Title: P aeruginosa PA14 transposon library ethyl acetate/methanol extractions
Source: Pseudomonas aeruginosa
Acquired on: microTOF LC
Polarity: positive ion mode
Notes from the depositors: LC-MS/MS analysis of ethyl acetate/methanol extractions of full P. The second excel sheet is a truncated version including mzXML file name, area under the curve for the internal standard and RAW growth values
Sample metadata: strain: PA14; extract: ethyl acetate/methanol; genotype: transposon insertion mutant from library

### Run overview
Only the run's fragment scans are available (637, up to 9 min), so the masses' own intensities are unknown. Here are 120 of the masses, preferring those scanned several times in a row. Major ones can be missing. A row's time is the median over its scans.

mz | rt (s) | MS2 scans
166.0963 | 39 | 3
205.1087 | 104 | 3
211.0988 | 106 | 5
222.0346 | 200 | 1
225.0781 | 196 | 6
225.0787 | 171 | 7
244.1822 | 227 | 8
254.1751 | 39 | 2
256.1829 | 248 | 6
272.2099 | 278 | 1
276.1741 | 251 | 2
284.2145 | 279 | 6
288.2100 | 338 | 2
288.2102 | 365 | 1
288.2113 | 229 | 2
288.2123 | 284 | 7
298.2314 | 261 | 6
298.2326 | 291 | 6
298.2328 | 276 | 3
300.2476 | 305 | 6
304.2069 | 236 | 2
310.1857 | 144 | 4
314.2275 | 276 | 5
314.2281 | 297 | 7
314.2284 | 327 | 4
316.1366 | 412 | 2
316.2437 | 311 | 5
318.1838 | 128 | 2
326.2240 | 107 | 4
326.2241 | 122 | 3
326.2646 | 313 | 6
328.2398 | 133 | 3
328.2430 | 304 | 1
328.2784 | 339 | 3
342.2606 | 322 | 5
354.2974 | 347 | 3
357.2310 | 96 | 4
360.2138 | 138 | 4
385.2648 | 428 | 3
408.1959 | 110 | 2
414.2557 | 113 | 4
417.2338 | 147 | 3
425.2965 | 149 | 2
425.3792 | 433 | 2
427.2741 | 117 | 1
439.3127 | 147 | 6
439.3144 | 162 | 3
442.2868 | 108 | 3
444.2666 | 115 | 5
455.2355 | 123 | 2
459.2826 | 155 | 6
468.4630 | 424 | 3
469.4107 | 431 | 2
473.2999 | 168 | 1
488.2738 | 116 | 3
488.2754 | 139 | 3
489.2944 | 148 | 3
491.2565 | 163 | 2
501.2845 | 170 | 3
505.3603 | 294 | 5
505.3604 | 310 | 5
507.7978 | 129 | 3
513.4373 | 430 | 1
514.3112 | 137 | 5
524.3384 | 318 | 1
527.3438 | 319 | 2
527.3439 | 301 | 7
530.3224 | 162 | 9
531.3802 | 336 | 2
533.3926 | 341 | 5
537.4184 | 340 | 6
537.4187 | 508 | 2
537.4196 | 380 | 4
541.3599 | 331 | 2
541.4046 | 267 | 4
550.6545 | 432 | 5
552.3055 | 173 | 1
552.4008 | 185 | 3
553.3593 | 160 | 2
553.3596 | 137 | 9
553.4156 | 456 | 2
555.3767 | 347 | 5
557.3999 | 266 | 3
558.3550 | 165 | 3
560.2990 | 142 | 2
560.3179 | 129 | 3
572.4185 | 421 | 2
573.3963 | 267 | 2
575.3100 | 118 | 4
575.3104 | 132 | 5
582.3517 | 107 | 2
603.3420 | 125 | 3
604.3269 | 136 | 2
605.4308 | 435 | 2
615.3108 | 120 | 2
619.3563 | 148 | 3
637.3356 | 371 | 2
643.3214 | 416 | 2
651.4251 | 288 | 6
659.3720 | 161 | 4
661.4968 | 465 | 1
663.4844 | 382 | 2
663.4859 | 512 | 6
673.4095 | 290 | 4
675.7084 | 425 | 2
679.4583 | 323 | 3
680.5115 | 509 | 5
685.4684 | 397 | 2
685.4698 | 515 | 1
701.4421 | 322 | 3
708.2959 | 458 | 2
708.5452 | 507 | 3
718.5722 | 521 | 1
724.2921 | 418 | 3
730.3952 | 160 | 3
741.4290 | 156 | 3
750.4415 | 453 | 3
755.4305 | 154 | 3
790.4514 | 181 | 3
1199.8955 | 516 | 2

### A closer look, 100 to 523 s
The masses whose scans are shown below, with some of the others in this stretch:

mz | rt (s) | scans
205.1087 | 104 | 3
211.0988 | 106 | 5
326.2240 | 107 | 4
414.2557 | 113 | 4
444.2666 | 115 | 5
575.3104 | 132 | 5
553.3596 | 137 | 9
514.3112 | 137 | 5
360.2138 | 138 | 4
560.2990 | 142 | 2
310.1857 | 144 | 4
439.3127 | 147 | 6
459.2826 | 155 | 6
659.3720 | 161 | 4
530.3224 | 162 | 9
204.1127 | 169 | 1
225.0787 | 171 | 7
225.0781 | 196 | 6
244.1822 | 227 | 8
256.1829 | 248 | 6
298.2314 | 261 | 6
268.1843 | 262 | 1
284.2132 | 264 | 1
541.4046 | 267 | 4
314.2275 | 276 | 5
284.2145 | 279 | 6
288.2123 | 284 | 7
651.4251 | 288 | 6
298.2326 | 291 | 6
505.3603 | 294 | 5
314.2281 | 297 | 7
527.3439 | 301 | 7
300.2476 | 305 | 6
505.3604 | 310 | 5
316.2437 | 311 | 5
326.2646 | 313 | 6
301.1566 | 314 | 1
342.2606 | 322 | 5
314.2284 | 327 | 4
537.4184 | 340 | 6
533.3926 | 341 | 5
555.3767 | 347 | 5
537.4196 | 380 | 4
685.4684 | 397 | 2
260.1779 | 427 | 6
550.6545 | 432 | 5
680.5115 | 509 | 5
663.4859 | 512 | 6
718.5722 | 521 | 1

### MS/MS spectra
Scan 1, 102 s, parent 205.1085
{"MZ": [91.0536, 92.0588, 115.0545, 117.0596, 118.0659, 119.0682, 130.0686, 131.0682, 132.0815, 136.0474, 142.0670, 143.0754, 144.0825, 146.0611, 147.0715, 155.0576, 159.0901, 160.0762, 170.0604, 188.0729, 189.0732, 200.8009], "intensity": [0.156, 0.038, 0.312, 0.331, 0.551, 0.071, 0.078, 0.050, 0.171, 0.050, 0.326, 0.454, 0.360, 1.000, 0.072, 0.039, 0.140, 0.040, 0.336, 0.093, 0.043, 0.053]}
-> Reads as calcium adduct ion (CaC6H19N3O2+). Estimated probability 0.71.

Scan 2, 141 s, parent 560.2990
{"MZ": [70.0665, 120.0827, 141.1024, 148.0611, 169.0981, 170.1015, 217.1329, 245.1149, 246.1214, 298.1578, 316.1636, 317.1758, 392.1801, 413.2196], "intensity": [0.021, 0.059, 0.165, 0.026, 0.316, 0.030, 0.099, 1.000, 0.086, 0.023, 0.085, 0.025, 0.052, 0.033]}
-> Best ion formula, uncertain: C24H42N5O10+. A better scan would help confirm this. Estimated probability 0.74.
Ranked candidates for C24H41N5O10 [M+H]+: CCC(C)C(NC(=O)C(CCC(=O)O)NC(=O)C(N)C(C)O)C(=O)N1CCCC1C(=O)NC(C(=O)O)C(C)O (in silico) (8%); CC(C)CC(NC(=O)C(CCC(=O)O)NC(=O)C(N)C(C)O)C(=O)N1CCCC1C(=O)NC(C(=O)O)C(C)O (in silico) (5%); not listed (87%)
Peak formulas, by exact mass: 392.1801 C14H26N5O8+; 217.1329 C13H17N2O+; 169.0981 C8H13N2O2+; 141.1024 C7H13N2O+

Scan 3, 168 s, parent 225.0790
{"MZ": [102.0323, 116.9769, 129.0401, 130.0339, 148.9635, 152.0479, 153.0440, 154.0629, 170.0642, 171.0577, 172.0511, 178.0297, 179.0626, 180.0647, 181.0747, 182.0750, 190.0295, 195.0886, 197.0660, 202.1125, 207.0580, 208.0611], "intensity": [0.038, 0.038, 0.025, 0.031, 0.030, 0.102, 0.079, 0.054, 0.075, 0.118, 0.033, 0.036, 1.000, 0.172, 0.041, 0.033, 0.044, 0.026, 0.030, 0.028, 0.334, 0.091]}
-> Best ion formula, uncertain: C12H9N4O+. Much of the strong signal is not assigned to this ion.

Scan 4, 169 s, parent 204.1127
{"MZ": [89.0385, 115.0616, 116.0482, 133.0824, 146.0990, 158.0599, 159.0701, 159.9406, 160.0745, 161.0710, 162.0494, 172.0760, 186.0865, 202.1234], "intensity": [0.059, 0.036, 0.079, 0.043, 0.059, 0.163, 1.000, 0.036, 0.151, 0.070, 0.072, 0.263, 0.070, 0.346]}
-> Reads as calcium adduct ion (CaC7H20N2O2+). Estimated probability 0.55.

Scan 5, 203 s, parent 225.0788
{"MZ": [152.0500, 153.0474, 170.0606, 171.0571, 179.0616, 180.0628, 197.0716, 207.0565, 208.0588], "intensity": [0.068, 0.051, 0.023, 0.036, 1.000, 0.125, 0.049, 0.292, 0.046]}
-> Best ion formula, uncertain: C12H9N4O+.

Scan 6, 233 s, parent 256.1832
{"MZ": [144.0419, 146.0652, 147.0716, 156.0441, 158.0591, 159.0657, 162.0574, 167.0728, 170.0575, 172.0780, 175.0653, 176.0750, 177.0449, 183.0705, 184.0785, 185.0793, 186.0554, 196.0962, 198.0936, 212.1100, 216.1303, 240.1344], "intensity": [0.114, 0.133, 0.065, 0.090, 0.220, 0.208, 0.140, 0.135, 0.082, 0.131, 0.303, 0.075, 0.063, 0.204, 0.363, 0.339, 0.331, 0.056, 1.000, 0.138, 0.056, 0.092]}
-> Reads as calcium adduct ion (CaC12H28N2O+). A better scan would help confirm this. Estimated probability 0.72.

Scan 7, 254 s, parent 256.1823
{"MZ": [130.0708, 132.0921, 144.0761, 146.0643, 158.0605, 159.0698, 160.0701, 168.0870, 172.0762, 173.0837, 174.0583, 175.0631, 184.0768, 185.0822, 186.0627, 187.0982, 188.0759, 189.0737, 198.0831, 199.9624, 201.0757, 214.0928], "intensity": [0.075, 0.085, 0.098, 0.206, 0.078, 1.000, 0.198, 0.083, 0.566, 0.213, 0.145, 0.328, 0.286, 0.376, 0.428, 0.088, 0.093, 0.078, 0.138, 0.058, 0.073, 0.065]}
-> Reads as calcium adduct ion (CaC12H28N2O+). A better scan would help confirm this. Estimated probability 0.66.

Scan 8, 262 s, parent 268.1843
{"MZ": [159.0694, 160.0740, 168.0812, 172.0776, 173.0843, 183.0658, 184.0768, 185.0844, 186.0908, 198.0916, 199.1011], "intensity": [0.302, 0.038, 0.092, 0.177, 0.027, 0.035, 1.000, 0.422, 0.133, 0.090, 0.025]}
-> Reads as calcium adduct ion (CaC13H28N2O+). Estimated probability 0.77.

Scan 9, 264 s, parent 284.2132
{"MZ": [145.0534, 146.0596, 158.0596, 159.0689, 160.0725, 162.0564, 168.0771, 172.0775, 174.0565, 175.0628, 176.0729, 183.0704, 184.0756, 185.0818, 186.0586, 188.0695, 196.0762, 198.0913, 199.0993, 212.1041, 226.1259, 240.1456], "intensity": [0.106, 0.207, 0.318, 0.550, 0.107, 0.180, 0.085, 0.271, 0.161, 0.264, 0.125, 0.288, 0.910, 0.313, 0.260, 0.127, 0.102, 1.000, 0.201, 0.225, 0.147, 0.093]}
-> Reads as calcium adduct ion (CaC14H32N2O+). Estimated probability 0.91.

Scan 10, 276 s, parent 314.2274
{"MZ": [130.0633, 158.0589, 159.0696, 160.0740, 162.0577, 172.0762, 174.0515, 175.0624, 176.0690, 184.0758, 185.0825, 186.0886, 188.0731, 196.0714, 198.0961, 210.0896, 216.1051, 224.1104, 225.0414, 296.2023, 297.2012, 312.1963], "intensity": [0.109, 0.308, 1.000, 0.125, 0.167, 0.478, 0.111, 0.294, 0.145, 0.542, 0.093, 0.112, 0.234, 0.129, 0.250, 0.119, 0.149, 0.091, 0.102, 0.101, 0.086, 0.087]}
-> Reads as calcium adduct ion (CaC17H33NNa+). Estimated probability 0.66.

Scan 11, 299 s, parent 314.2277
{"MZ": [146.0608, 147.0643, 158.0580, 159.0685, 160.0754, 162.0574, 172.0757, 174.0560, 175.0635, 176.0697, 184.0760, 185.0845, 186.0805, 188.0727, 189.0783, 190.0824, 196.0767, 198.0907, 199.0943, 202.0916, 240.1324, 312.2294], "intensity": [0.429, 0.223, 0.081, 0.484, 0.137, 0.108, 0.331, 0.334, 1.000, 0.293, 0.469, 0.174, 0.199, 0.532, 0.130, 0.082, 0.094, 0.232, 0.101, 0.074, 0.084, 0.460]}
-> Reads as magnesium adduct ion (MgC16H31N2ONa+). Estimated probability 0.61.

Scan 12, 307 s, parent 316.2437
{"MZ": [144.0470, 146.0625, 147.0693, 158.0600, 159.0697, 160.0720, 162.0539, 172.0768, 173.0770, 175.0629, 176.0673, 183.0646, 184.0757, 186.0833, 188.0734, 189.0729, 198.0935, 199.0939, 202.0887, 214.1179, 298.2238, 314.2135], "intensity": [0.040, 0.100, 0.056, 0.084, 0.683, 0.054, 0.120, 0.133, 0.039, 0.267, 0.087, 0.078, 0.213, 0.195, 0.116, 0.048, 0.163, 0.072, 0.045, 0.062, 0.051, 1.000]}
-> Reads as calcium adduct ion (CaC15H36N2O2+). Estimated probability 0.79.

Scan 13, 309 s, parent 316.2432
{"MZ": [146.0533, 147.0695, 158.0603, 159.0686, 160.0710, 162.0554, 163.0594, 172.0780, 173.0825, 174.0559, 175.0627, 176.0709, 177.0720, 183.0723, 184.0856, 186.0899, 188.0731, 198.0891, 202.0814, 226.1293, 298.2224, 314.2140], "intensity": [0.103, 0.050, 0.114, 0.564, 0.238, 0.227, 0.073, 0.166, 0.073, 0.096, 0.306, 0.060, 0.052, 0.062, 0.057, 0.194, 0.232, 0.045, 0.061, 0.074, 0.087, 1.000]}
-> Reads as calcium adduct ion (CaC15H36N2O2+). A better scan would help confirm this. Estimated probability 0.77.

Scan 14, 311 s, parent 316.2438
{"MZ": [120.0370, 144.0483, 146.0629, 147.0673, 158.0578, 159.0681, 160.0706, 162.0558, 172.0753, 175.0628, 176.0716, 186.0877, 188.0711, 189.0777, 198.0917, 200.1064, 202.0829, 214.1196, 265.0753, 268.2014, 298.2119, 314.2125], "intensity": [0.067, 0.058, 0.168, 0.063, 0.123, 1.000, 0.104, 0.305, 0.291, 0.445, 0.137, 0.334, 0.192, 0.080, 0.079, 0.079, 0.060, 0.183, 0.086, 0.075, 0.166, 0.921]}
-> Reads as calcium adduct ion (CaC15H36N2O2+). Estimated probability 0.79.

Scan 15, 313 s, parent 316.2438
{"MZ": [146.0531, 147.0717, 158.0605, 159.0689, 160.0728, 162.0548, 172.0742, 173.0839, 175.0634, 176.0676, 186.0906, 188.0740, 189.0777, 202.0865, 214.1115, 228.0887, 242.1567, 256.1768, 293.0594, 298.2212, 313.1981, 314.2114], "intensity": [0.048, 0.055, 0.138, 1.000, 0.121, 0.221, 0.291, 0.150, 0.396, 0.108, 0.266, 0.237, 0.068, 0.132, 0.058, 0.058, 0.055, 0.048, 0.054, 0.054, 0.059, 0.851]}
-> Reads as calcium adduct ion (CaC15H36N2O2+). A better scan would help confirm this. Estimated probability 0.77.

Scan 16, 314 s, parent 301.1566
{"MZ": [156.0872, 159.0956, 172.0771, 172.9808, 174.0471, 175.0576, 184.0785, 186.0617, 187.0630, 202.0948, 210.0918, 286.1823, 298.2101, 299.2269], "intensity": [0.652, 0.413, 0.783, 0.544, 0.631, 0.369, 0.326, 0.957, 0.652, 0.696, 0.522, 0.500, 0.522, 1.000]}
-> Best ion formula, uncertain: C20H22NaO+. This ion alone may not settle the call.

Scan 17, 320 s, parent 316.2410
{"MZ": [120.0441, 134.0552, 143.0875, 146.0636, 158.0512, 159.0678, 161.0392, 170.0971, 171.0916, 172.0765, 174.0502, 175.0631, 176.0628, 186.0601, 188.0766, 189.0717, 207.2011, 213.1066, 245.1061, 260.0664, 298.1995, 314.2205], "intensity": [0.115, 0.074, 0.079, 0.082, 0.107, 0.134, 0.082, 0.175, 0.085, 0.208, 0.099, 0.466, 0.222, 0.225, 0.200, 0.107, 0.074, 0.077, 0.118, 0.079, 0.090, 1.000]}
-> Reads as calcium adduct ion (CaC15H36N2O2+). A better scan would help confirm this. Estimated probability 0.74.

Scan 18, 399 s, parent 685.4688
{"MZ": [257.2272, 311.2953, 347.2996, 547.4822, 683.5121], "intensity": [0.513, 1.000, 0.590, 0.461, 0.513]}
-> Best ion formula, uncertain: C41H65O8+. Estimated probability 0.64.
Peak formulas, by exact mass: 311.2953 C20H39O2+; 257.2272 C19H29+

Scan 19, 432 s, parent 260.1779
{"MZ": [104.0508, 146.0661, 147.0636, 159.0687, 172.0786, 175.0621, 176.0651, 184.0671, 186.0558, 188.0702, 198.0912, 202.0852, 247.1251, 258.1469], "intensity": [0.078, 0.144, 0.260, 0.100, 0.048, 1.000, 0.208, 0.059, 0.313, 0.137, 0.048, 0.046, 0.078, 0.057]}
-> Reads as calcium adduct ion (CaC11H28N2O2+). Estimated probability 0.64.

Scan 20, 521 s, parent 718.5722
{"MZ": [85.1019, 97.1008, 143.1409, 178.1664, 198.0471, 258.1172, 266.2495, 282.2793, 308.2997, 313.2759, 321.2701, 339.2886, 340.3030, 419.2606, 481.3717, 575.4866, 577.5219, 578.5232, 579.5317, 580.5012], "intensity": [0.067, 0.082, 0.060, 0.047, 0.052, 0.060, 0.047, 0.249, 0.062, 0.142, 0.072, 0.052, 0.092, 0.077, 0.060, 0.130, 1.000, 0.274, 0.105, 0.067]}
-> Best ion formula, uncertain: C40H81NO7P+. A better scan would help confirm this. Estimated probability 0.53.
Peak formulas, by exact mass: 580.5012 C32H71NO5P+; 577.5219 C37H69O4+; 419.2606 C21H40O6P+; 340.3030 C24H38N+; 339.2886 C21H39O3+; 313.2759 C19H37O3+; 282.2793 C18H36NO+; 266.2495 C17H32NO+; 97.1008 C7H13+; 85.1019 C6H13+

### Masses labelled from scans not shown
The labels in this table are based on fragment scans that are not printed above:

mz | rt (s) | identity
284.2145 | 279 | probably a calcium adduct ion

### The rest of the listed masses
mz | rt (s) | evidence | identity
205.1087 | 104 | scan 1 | probably a calcium adduct ion
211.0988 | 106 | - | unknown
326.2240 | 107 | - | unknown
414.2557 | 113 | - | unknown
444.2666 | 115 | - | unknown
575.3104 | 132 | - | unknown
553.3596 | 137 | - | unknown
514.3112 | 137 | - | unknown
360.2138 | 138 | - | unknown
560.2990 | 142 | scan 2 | tentatively C24H42N5O10+
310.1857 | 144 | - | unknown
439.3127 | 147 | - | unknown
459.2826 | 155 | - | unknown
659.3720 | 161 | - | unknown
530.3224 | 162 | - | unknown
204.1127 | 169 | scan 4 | probably a calcium adduct ion
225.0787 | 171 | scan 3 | tentatively C12H9N4O+ (the spectrum may be mixed)
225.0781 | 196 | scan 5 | tentatively C12H9N4O+
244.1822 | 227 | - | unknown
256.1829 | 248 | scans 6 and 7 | probably a calcium adduct ion
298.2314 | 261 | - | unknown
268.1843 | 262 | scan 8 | probably a calcium adduct ion
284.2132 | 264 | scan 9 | probably a calcium adduct ion
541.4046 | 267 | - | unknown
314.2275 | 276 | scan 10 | probably a calcium adduct ion
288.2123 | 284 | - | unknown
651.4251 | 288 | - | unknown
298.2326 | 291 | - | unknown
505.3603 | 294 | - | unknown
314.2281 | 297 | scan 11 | probably a magnesium adduct ion
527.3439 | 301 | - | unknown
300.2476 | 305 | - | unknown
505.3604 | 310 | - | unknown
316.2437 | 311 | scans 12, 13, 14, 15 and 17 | probably a calcium adduct ion
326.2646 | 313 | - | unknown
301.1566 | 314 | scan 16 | tentatively C20H22NaO+
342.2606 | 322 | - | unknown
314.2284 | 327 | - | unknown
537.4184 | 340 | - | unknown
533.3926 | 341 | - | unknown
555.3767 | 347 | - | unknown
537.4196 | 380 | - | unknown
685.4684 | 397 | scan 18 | tentatively C41H65O8+
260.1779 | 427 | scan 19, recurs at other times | probably a calcium adduct ion (perhaps background, or a peak's tail)
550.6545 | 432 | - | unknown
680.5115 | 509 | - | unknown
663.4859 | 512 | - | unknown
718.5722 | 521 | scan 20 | tentatively C40H81NO7P+